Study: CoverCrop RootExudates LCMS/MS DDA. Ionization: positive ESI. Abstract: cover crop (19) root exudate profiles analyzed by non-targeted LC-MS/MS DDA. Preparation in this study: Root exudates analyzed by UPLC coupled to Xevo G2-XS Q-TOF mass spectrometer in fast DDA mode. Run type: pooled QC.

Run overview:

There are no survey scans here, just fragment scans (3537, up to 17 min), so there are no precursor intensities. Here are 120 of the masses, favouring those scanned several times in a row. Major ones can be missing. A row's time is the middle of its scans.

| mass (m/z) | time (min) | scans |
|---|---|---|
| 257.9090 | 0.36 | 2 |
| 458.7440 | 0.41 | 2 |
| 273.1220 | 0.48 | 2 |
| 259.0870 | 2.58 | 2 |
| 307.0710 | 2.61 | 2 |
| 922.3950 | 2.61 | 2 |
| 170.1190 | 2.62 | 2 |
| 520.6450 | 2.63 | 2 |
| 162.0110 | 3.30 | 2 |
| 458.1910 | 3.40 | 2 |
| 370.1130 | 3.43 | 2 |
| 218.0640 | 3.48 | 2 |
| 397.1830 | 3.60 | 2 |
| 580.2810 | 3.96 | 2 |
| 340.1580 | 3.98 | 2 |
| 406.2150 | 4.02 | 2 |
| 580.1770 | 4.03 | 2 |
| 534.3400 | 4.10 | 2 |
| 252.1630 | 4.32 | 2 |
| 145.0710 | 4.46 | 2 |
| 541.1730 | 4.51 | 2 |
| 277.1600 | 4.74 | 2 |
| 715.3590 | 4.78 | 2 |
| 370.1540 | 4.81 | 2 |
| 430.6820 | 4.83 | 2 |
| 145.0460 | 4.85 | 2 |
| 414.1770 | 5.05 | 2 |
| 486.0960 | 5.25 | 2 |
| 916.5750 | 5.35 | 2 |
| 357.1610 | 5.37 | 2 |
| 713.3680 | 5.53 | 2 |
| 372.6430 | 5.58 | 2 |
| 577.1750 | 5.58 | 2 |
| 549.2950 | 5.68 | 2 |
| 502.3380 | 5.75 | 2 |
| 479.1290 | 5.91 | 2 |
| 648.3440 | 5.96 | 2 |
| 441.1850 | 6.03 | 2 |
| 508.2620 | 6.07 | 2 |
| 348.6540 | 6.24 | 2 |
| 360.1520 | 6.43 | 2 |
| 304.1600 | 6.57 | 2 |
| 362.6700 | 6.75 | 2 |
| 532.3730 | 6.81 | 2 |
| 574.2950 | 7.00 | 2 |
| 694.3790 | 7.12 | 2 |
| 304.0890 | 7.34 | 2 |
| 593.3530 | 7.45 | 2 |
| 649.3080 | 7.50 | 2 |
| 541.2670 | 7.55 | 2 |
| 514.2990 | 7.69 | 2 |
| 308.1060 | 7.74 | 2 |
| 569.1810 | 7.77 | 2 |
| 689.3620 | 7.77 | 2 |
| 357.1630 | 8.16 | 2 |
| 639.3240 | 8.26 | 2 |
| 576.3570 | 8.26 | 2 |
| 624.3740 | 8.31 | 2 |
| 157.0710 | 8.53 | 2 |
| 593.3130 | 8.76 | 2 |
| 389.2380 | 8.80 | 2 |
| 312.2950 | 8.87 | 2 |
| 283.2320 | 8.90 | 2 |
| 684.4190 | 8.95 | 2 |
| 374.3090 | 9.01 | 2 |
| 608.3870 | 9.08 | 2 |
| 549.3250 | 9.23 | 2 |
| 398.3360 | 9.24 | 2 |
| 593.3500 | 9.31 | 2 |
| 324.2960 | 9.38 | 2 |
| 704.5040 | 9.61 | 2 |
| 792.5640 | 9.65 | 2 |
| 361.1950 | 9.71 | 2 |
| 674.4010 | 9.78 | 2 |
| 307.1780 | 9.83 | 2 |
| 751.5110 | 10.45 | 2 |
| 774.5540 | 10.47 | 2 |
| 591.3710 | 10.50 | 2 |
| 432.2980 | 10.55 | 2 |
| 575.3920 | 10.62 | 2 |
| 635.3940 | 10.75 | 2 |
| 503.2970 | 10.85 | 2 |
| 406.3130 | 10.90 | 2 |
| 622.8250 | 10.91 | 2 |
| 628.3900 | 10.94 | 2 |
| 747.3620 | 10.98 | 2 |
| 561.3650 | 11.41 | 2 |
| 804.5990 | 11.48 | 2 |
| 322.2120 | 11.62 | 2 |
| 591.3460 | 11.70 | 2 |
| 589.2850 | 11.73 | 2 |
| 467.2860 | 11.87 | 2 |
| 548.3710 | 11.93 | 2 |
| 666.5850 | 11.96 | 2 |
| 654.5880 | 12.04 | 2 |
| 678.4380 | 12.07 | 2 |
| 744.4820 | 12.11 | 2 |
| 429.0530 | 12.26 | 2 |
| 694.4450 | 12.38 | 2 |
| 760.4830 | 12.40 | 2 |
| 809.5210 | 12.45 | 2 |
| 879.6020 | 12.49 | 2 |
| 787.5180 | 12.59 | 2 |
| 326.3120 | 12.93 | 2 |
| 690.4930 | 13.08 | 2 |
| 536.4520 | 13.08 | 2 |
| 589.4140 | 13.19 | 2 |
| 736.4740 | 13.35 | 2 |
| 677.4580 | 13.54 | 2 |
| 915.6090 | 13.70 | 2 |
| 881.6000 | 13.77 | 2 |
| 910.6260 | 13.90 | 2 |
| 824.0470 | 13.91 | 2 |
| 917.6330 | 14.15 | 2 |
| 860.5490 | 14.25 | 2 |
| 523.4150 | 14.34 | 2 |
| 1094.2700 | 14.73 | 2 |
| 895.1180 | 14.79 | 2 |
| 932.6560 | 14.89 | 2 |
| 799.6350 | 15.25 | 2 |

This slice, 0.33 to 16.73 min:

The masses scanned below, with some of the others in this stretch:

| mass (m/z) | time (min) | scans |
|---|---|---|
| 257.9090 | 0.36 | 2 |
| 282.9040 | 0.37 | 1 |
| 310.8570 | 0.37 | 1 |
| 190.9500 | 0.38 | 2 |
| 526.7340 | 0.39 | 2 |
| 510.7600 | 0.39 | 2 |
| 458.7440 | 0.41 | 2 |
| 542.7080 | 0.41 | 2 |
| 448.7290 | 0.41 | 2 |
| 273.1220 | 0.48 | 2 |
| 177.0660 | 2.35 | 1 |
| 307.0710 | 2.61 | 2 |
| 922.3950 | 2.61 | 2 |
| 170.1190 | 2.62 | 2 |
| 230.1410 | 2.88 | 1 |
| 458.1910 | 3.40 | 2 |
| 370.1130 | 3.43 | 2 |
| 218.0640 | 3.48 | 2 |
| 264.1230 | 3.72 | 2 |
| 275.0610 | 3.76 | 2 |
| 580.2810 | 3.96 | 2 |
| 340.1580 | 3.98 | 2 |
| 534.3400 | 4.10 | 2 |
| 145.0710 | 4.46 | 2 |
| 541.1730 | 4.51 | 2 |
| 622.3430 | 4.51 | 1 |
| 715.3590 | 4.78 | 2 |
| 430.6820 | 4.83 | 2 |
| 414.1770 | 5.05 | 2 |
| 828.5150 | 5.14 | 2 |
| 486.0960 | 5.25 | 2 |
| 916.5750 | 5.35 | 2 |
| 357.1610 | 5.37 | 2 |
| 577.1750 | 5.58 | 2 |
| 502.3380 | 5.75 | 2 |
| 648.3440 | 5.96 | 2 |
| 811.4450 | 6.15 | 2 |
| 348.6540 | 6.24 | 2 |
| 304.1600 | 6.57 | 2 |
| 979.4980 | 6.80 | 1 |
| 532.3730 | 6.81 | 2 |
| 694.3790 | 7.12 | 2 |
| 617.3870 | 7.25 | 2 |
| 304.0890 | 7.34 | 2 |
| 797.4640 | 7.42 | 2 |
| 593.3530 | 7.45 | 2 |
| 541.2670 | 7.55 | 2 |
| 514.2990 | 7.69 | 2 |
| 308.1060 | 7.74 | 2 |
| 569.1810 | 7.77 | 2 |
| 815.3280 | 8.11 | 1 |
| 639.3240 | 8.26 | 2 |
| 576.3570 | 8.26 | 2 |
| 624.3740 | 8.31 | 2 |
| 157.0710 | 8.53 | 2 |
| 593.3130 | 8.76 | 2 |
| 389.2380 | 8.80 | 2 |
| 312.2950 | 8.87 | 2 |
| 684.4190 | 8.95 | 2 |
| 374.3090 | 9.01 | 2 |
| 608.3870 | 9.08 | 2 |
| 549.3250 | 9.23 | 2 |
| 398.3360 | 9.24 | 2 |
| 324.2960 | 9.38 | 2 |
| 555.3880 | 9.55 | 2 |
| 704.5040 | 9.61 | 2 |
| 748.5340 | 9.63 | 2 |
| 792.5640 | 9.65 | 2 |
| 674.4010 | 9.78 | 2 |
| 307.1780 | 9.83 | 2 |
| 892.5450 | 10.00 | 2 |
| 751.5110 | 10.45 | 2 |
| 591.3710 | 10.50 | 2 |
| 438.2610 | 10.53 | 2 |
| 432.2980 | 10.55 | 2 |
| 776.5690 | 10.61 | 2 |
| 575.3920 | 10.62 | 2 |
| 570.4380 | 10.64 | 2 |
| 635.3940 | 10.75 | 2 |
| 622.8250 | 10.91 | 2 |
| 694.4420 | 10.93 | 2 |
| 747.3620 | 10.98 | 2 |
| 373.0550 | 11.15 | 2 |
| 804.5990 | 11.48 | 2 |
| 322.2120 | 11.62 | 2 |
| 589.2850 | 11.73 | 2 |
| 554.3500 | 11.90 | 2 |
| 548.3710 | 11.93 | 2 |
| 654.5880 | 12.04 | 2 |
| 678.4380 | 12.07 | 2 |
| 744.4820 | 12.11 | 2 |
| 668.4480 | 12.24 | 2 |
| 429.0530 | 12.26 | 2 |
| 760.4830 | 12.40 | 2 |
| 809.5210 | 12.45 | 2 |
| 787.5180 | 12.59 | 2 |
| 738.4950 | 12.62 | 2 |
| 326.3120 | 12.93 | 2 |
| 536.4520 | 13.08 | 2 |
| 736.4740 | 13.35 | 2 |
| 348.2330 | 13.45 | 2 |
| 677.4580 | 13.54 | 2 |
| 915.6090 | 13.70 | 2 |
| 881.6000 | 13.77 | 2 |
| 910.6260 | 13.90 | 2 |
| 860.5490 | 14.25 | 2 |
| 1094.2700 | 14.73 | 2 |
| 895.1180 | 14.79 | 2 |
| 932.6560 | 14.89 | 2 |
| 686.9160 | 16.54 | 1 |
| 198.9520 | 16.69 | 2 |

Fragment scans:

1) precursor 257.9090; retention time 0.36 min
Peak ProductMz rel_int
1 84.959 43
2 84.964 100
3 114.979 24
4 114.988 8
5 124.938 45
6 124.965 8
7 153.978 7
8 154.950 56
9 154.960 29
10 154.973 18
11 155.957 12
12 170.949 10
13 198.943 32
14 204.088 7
Reads as inorganic or metal-containing ion.

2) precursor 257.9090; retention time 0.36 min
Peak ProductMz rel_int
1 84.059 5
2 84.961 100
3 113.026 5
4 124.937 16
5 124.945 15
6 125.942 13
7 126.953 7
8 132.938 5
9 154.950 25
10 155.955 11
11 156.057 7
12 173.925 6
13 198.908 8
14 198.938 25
Reads as inorganic or metal-containing ion.

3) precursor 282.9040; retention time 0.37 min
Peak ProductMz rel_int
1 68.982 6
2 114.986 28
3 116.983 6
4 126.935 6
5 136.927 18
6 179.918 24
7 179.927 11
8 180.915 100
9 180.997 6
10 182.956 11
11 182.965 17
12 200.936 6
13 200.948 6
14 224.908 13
Reads as inorganic or metal-containing ion.

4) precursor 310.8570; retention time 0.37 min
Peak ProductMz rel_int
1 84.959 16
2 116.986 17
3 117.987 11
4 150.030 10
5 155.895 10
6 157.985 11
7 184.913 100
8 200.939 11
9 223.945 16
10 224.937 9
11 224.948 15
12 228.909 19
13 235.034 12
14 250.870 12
Reads as inorganic or metal-containing ion.

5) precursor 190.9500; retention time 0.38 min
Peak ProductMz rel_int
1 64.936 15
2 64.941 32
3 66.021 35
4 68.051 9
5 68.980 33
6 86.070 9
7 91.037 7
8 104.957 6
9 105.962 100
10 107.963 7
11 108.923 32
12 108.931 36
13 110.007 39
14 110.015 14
Reads as inorganic or metal-containing ion.

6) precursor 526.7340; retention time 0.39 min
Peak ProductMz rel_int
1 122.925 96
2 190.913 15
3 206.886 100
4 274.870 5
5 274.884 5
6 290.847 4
Reads as inorganic or metal-containing ion.

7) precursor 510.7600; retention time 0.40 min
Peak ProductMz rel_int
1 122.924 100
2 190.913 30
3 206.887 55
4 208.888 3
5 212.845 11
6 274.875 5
Reads as inorganic or metal-containing ion.

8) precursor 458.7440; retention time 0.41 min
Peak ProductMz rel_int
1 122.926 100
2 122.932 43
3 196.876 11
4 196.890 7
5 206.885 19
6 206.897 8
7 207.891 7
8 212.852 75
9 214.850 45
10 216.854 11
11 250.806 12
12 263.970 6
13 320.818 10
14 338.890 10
Reads as inorganic or metal-containing ion.

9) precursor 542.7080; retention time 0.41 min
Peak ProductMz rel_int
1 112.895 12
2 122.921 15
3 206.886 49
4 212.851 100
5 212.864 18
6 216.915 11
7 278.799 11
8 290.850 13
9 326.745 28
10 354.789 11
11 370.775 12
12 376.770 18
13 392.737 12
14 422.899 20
Reads as inorganic or metal-containing ion.

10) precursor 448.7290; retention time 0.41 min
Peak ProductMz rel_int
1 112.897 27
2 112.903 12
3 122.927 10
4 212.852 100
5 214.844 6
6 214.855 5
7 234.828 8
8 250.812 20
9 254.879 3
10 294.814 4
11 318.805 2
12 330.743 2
Reads as inorganic or metal-containing ion.

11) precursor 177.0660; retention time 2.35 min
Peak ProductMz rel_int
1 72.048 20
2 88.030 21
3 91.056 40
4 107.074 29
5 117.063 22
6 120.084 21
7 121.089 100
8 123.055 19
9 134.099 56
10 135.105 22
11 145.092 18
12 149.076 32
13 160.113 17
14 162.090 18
Tentative composition C9H9N2O2+. This spectrum alone may not be enough to confirm it. Much of the strong signal is not assigned to this ion.

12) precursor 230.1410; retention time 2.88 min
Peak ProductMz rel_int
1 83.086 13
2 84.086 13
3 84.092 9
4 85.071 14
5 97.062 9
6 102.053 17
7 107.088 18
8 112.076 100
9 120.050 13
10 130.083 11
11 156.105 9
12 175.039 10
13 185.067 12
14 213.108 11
Tentative composition C11H20NO4+.
Peak formulas, by exact mass: m/z 83.086 C6H11+; m/z 112.076 C6H10NO+
Possible structures for C11H19NO4 [M+H]+ (probability): Boc-isonipecotic acid, CC(C)(C)OC(=O)N1CCC(C(=O)O)CC1 (0.18); none of these (0.82)

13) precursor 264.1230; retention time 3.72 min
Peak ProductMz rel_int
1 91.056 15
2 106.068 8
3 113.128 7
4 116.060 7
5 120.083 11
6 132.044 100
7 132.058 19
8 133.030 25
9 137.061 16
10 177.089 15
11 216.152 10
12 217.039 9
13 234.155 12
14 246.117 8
Tentative composition C14H18NO4+.
Peak formulas, by exact mass: m/z 91.056 C7H7+; m/z 132.044 C8H6NO+; m/z 137.061 C8H9O2+

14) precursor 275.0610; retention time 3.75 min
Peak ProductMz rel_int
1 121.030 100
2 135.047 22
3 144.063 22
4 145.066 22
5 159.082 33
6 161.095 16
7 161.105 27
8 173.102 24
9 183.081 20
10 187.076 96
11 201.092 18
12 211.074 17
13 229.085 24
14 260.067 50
Probably not a sample metabolite as such: calcium adduct ion, CaC13H15O4+.

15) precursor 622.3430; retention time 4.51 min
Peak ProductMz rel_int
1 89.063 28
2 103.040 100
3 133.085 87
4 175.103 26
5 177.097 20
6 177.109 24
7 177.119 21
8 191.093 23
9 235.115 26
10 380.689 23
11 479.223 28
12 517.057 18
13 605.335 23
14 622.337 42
Tentative composition C29H52NO13+. This scan alone may not settle the call.
Peak formulas, by exact mass: m/z 103.040 C4H7O3+; m/z 133.085 C6H13O3+; m/z 191.093 C8H15O5+; m/z 622.337 C29H52NO13+ precursor

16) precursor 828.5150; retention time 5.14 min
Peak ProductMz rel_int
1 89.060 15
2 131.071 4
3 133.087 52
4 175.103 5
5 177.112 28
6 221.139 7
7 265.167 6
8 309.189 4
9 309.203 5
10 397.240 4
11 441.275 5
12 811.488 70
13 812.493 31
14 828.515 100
Tentative composition C36H78NO19+.
Peak formulas, by exact mass: m/z 89.060 C4H9O2+; m/z 131.071 C6H11O3+; m/z 133.087 C6H13O3+; m/z 177.112 C8H17O4+; m/z 221.139 C10H21O5+; m/z 309.189 C14H29O7+; m/z 309.203 C18H29O4+; m/z 441.275 C31H37O2+; m/z 811.488 C36H75O19+ (NH3 lost); m/z 828.515 C36H78NO19+ precursor

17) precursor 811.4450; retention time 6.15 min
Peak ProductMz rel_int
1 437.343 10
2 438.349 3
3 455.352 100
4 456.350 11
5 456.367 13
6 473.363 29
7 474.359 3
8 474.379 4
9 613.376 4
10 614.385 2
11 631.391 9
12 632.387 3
Tentatively CC1(C)CCC2(C(=O)O)CCC3(C)C(=CCC4C5(C)CCC(OC6OC(C(=O)O)C(O)C(O)C6OC6OC(CO)C(O)C(O)C6O)C(C)(CO)C5CCC43C)C2C1 or a related isomer (C42H66O15, [M+H]+).
Peak formulas, by exact mass: m/z 455.352 C30H47O3+; m/z 473.363 C30H49O4+; m/z 631.391 C29H59O14+

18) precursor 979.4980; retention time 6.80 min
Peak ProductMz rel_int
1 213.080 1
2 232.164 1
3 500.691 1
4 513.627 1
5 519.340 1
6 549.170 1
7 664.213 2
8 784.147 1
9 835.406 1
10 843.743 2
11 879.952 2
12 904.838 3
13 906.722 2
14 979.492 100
Tentative composition C48H76NaO19+. Another ion of the same compound would help confirm this.

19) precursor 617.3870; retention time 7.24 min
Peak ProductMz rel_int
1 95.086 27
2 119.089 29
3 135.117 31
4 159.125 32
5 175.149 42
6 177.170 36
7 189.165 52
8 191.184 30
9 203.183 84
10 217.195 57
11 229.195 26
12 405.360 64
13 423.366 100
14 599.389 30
Tentative composition C36H57O6S+.
Peak formulas, by exact mass: m/z 95.086 C7H11+; m/z 119.089 C6H15S+; m/z 135.117 C10H15+; m/z 175.149 C13H19+; m/z 189.165 C14H21+; m/z 203.183 C12H27S+; m/z 217.195 C16H25+; m/z 229.195 C17H25+; m/z 405.360 C23H49O5+

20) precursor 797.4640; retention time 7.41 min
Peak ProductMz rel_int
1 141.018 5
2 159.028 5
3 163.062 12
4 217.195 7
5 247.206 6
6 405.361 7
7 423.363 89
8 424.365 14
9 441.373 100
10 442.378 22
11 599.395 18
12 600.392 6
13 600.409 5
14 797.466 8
Tentatively Soyasaponin III, CC1(C)CC(O)C2(C)CCC3(C)C(=CCC4C5(C)CCC(OC6OC(C(=O)O)C(O)C(O)C6OC6OC(CO)C(O)C(O)C6O)C(C)(CO)C5CCC43C)C2C1 or a related isomer (C42H68O14, [M+H]+).
Peak formulas, by exact mass: m/z 141.018 C6H5O4+; m/z 159.028 C6H7O5+; m/z 217.195 C16H25+; m/z 247.206 C17H27O+; m/z 405.361 C23H49O5+; m/z 423.363 C30H47O+; m/z 441.373 C30H49O2+; m/z 797.466 C42H69O14+ precursor

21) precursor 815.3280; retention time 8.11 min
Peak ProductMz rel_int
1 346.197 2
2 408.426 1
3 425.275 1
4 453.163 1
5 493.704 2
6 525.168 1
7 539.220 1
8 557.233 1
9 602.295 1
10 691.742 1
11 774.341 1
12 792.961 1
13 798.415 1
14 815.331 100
Tentatively CC(O)CC(=O)OC(C)CC(=O)OC(C)CC(=O)OC(C)CC(=O)OC(C)CC(=O)OC(C)CC(=O)OC(C)CC(=O)OC(C)CC(=O)OC(C)CC(=O)O (C36H56O19, [M+Na]+). Another ion of the same compound would help confirm this.
Peak formulas, by exact mass: m/z 425.275 C20H41O9+; m/z 453.163 C18H29O13+; m/z 525.168 C17H33O18+; m/z 539.220 C19H39O17+; m/z 815.331 C36H56NaO19+ precursor

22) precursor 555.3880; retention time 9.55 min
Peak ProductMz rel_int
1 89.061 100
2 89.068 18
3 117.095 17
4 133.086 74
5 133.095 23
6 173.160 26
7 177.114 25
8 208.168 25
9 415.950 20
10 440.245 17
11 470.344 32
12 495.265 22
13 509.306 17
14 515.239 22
Tentative composition C31H55O8+. This scan alone may not settle the call.

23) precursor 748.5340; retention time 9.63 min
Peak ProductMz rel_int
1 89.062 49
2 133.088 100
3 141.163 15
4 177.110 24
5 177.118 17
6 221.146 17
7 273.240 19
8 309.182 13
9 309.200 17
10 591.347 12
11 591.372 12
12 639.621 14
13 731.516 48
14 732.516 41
Tentative composition C36H78NO14+. This scan alone may not settle the call.
Peak formulas, by exact mass: m/z 141.163 C10H21+; m/z 273.240 C16H33O3+; m/z 731.516 C36H75O14+ (NH3 lost); m/z 732.516 C35H74NO14+ (CH4 lost)

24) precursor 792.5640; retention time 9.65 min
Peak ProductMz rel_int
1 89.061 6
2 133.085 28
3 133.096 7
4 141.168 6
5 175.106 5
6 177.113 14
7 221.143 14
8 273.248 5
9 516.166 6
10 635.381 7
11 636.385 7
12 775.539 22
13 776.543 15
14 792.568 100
Tentative composition C38H82NO15+. This scan alone may not settle the call.
Peak formulas, by exact mass: m/z 89.061 C4H9O2+; m/z 133.085 C6H13O3+; m/z 177.113 C8H17O4+; m/z 635.381 C28H59O15+; m/z 636.385 C27H58NO15+; m/z 775.539 C38H79O15+ (NH3 lost); m/z 776.543 C37H78NO15+ (CH4 lost); m/z 792.568 C38H82NO15+ precursor

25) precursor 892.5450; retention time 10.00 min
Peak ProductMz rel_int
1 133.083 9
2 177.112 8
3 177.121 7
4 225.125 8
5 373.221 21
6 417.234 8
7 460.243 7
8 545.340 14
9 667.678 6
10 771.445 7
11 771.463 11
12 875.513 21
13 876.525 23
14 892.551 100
Tentative composition C48H78NO14+. Another ion of the same compound would help confirm this.
Peak formulas, by exact mass: m/z 225.125 C16H17O+; m/z 373.221 C19H33O7+; m/z 417.234 C17H37O11+; m/z 460.243 C18H38NO12+; m/z 771.445 C40H67O14+; m/z 771.463 C44H67O11+; m/z 875.513 C48H75O14+ (NH3 lost); m/z 892.551 C48H78NO14+ precursor

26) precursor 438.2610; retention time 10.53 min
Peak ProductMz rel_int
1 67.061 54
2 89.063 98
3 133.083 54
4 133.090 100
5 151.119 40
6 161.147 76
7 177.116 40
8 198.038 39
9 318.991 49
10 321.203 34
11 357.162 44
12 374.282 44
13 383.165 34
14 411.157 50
Tentative composition C25H37NNaO4+. This spectrum alone may not be enough to confirm it.

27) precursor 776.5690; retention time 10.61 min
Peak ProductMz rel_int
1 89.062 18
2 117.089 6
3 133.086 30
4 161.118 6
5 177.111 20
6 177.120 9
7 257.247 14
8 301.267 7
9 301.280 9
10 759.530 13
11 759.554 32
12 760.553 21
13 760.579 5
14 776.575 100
C38H82NO14+; most likely C38H78O14 as [M+NH4]+. No structure assigned.

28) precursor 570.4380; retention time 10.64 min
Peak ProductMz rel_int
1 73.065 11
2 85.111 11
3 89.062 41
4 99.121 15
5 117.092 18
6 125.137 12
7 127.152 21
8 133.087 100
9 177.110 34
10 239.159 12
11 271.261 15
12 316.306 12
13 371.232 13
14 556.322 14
Tentative composition C32H60NO7+.
Peak formulas, by exact mass: m/z 73.065 C4H9O+; m/z 117.092 C6H13O2+; m/z 271.261 C17H35O2+

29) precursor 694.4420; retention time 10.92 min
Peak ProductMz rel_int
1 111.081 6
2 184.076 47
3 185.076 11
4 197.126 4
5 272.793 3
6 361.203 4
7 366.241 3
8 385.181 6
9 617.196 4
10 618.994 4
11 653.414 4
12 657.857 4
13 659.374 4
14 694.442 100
Tentatively the lipid PC 30:6 (C38H64NO8P, [M+H]+).
Peak formulas, by exact mass: m/z 111.081 C7H11O+; m/z 184.076 C12H10NO+; m/z 361.203 C21H29O5+; m/z 653.414 C36H62O8P+ (C2H3N lost); m/z 694.442 C38H65NO8P+ precursor

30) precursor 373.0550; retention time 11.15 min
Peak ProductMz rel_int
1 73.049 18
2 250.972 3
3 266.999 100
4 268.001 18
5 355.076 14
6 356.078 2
Reads as siloxane background ion.

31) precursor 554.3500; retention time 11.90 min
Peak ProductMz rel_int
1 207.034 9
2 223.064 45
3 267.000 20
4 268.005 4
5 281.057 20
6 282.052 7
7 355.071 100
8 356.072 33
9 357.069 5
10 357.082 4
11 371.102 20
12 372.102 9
Reads as siloxane background ion.

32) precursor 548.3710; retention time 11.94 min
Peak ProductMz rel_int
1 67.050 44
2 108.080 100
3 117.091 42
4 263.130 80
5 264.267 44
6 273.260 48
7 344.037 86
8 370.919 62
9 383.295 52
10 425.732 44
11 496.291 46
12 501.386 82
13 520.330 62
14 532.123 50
Tentative composition C28H55NO7P+.

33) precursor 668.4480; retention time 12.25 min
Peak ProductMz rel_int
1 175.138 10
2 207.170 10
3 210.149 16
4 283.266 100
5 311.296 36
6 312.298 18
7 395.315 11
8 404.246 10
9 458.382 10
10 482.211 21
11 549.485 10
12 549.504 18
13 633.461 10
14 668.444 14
Tentatively Enniatin A1, CCC(C)C1C(=O)OC(C(C)C)C(=O)N(C)C(C(C)CC)C(=O)OC(C(C)C)C(=O)N(C)C(C(C)C)C(=O)OC(C(C)C)C(=O)N1C or a related isomer (C35H61N3O9, [M+H]+).
Peak formulas, by exact mass: m/z 207.170 C9H23N2O3+; m/z 210.149 C12H20NO2+; m/z 283.266 C18H35O2+; m/z 311.296 C20H39O2+; m/z 404.246 C23H34NO5+; m/z 668.444 C35H62N3O9+ precursor
Possible structures for C35H61N3O9 [M+H]+ (probability): Enniatin A1, CCC(C)C1C(=O)OC(C(C)C)C(=O)N(C)C(C(C)CC)C(=O)OC(C(C)C)C(=O)N(C)C(C(C)C)C(=O)OC(C(C)C)C(=O)N1C (0.31); Enniatin E, CCC(C)C1C(=O)OC(C(C)C)C(=O)N(C)C(C(C)C)C(=O)OC(C(C)C)C(=O)N(C)C(CC(C)C)C(=O)OC(C(C)C)C(=O)N1C (0.08); Enniatin G, CC(C)CC1C(=O)OC(C(C)C)C(=O)N(C)C(C(C)C)C(=O)OC(C(C)C)C(=O)N(C)C(CC(C)C)C(=O)OC(C(C)C)C(=O)N1C (0.04); Enniatin I, CCC(C)C1OC(=O)C(C(C)C)N(C)C(=O)C(C(C)C)OC(=O)C(C(C)C)N(C)C(=O)C(C(C)CC)OC(=O)C(C(C)C)N(C)C1=O (0.03); none of these (0.54)

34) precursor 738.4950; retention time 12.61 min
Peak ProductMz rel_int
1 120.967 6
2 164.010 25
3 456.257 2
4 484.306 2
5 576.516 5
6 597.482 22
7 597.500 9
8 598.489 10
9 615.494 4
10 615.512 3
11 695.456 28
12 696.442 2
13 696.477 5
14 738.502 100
Tentatively the lipid PE 34:2 (C39H74NO8P, [M+Na]+).
Peak formulas, by exact mass: m/z 120.967 C2H2O4P+; m/z 484.306 C22H47NO8P+; m/z 597.482 C37H66NaO4+; m/z 598.489 C33H70NNaO4P+; m/z 695.456 C37H69NaO8P+ (C2H5N lost); m/z 738.502 C39H74NNaO8P+ precursor

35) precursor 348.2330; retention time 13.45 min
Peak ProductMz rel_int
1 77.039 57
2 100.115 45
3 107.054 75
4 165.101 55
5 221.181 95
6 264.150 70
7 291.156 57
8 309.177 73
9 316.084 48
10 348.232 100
Tentative composition C24H30NO+.

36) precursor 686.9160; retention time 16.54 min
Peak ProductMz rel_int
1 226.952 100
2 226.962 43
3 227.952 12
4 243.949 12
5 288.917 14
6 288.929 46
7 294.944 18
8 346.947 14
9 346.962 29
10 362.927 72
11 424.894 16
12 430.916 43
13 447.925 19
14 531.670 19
Reads as inorganic or metal-containing ion.

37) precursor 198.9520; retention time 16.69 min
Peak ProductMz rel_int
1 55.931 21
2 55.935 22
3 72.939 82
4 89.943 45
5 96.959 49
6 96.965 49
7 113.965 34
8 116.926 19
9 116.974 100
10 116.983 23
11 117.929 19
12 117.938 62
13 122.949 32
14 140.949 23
Reads as inorganic or metal-containing ion.

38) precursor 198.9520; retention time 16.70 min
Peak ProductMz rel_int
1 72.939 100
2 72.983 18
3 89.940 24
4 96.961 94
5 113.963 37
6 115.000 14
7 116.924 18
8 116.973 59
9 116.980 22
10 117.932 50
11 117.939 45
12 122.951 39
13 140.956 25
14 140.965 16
Reads as inorganic or metal-containing ion.

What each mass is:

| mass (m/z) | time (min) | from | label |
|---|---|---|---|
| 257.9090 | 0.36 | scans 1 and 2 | probably an inorganic or metal-containing ion |
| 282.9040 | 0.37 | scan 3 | probably an inorganic or metal-containing ion |
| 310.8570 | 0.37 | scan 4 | probably an inorganic or metal-containing ion |
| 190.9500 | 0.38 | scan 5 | probably an inorganic or metal-containing ion |
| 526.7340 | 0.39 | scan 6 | probably an inorganic or metal-containing ion |
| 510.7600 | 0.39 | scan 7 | probably an inorganic or metal-containing ion |
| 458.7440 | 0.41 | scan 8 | probably an inorganic or metal-containing ion |
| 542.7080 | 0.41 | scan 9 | probably an inorganic or metal-containing ion |
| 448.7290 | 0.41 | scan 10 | probably an inorganic or metal-containing ion |
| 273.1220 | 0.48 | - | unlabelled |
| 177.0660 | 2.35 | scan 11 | tentatively C9H9N2O2+ (the spectrum may be mixed) |
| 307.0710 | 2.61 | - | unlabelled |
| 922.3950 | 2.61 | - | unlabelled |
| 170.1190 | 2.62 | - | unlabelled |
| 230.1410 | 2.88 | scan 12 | tentatively C11H20NO4+ |
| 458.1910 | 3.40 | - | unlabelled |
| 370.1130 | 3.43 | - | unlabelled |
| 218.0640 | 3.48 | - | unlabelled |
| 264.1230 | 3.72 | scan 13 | tentatively C14H18NO4+ |
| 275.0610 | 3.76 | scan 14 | probably a calcium adduct ion |
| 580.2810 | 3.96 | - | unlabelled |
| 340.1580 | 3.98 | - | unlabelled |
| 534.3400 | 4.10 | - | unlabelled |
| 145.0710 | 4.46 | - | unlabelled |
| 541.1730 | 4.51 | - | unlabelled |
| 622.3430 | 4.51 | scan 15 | tentatively C29H52NO13+ |
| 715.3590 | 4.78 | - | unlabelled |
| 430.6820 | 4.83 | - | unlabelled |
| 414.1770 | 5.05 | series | likely a PEG-type polymer or detergent, one of a series 44.026 Da apart in neutral mass |
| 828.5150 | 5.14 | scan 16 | tentatively C36H78NO19+ |
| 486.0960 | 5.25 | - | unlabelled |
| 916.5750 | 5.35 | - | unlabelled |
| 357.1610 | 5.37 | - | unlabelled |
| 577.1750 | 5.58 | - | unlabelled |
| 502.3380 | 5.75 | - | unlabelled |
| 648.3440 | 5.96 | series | likely a PEG-type polymer or detergent, one of a series 44.026 Da apart in neutral mass |
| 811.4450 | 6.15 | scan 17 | tentatively CC1(C)CCC2(C(=O)O)CCC3(C)C(=CCC4C5(C)CCC(OC6OC(C(=O)O)C(O)C(O)C6OC6OC(CO)C(O)C(O)C6O)C(C)(CO)C5CCC43C)C2C1 or an isomer, C42H66O15 [M+H]+ |
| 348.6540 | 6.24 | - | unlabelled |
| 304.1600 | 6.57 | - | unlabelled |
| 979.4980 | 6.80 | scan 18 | tentatively C48H76NaO19+ |
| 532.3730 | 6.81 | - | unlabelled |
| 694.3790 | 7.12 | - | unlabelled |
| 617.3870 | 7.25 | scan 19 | tentatively C36H57O6S+ |
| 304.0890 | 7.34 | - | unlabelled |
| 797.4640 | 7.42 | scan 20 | tentatively Soyasaponin III or an isomer, C42H68O14 [M+H]+ |
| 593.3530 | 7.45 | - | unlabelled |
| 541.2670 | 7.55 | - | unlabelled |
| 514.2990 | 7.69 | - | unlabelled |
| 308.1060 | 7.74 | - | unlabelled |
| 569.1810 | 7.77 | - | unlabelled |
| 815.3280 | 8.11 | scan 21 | tentatively CC(O)CC(=O)OC(C)CC(=O)OC(C)CC(=O)OC(C)CC(=O)OC(C)CC(=O)OC(C)CC(=O)OC(C)CC(=O)OC(C)CC(=O)OC(C)CC(=O)O, C36H56O19 [M+Na]+, usually a lab contaminant |
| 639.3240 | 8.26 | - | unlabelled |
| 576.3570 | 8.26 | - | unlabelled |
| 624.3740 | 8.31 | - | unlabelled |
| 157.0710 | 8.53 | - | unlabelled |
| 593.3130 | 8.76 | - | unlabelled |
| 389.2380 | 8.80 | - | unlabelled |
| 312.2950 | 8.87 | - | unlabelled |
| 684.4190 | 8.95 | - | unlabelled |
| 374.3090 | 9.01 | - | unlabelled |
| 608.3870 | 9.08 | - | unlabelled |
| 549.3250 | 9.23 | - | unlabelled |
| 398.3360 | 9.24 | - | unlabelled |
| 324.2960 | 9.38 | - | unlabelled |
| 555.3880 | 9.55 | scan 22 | tentatively C31H55O8+ |
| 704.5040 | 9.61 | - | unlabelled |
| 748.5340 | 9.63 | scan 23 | tentatively C36H78NO14+ |
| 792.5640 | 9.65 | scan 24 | tentatively C38H82NO15+ |
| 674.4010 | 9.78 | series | likely a PEG-type polymer or detergent, one of a series 44.026 Da apart in neutral mass |
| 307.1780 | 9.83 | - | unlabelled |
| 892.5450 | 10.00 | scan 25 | tentatively C48H78NO14+ |
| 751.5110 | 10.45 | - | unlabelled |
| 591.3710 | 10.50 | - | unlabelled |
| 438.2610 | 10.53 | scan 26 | tentatively C25H37NNaO4+ |
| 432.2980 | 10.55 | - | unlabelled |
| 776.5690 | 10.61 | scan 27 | probably C38H78O14 [M+NH4]+ |
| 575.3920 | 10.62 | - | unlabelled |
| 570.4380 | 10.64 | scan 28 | tentatively C32H60NO7+ |
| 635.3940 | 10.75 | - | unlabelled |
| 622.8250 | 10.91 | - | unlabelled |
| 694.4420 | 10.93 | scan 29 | tentatively PC 30:6, C38H64NO8P [M+H]+ |
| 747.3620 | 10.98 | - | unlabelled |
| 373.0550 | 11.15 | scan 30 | probably a siloxane background ion |
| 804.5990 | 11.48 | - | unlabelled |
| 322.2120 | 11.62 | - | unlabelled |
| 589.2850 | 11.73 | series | likely a PEG-type polymer or detergent, one of a series 44.026 Da apart in neutral mass |
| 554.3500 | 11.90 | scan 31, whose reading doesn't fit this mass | unlabelled |
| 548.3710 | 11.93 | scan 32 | tentatively C28H55NO7P+ |
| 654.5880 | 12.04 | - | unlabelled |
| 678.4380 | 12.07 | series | likely a PEG-type polymer or detergent, one of a series 44.026 Da apart in neutral mass |
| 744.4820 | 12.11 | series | likely a PEG-type polymer or detergent, one of a series 44.026 Da apart in neutral mass |
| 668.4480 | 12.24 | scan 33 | tentatively Enniatin A1 or an isomer, C35H61N3O9 [M+H]+ |
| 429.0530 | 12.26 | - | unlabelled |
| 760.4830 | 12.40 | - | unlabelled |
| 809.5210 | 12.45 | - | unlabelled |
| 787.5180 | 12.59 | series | likely a PEG-type polymer or detergent, one of a series 44.026 Da apart in neutral mass |
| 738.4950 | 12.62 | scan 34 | tentatively PE 34:2, C39H74NO8P [M+Na]+ |
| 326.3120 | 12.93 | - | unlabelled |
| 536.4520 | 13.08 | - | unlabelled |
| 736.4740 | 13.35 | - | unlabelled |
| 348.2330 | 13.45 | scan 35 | tentatively C24H30NO+ |
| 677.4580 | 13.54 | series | likely a PEG-type polymer or detergent, one of a series 44.026 Da apart in neutral mass |
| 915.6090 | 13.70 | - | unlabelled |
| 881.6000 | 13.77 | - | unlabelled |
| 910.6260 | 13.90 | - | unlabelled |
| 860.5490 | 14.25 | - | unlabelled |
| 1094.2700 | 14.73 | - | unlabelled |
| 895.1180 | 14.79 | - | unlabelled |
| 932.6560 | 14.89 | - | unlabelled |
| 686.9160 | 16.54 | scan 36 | probably an inorganic or metal-containing ion |
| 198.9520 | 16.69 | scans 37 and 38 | probably an inorganic or metal-containing ion |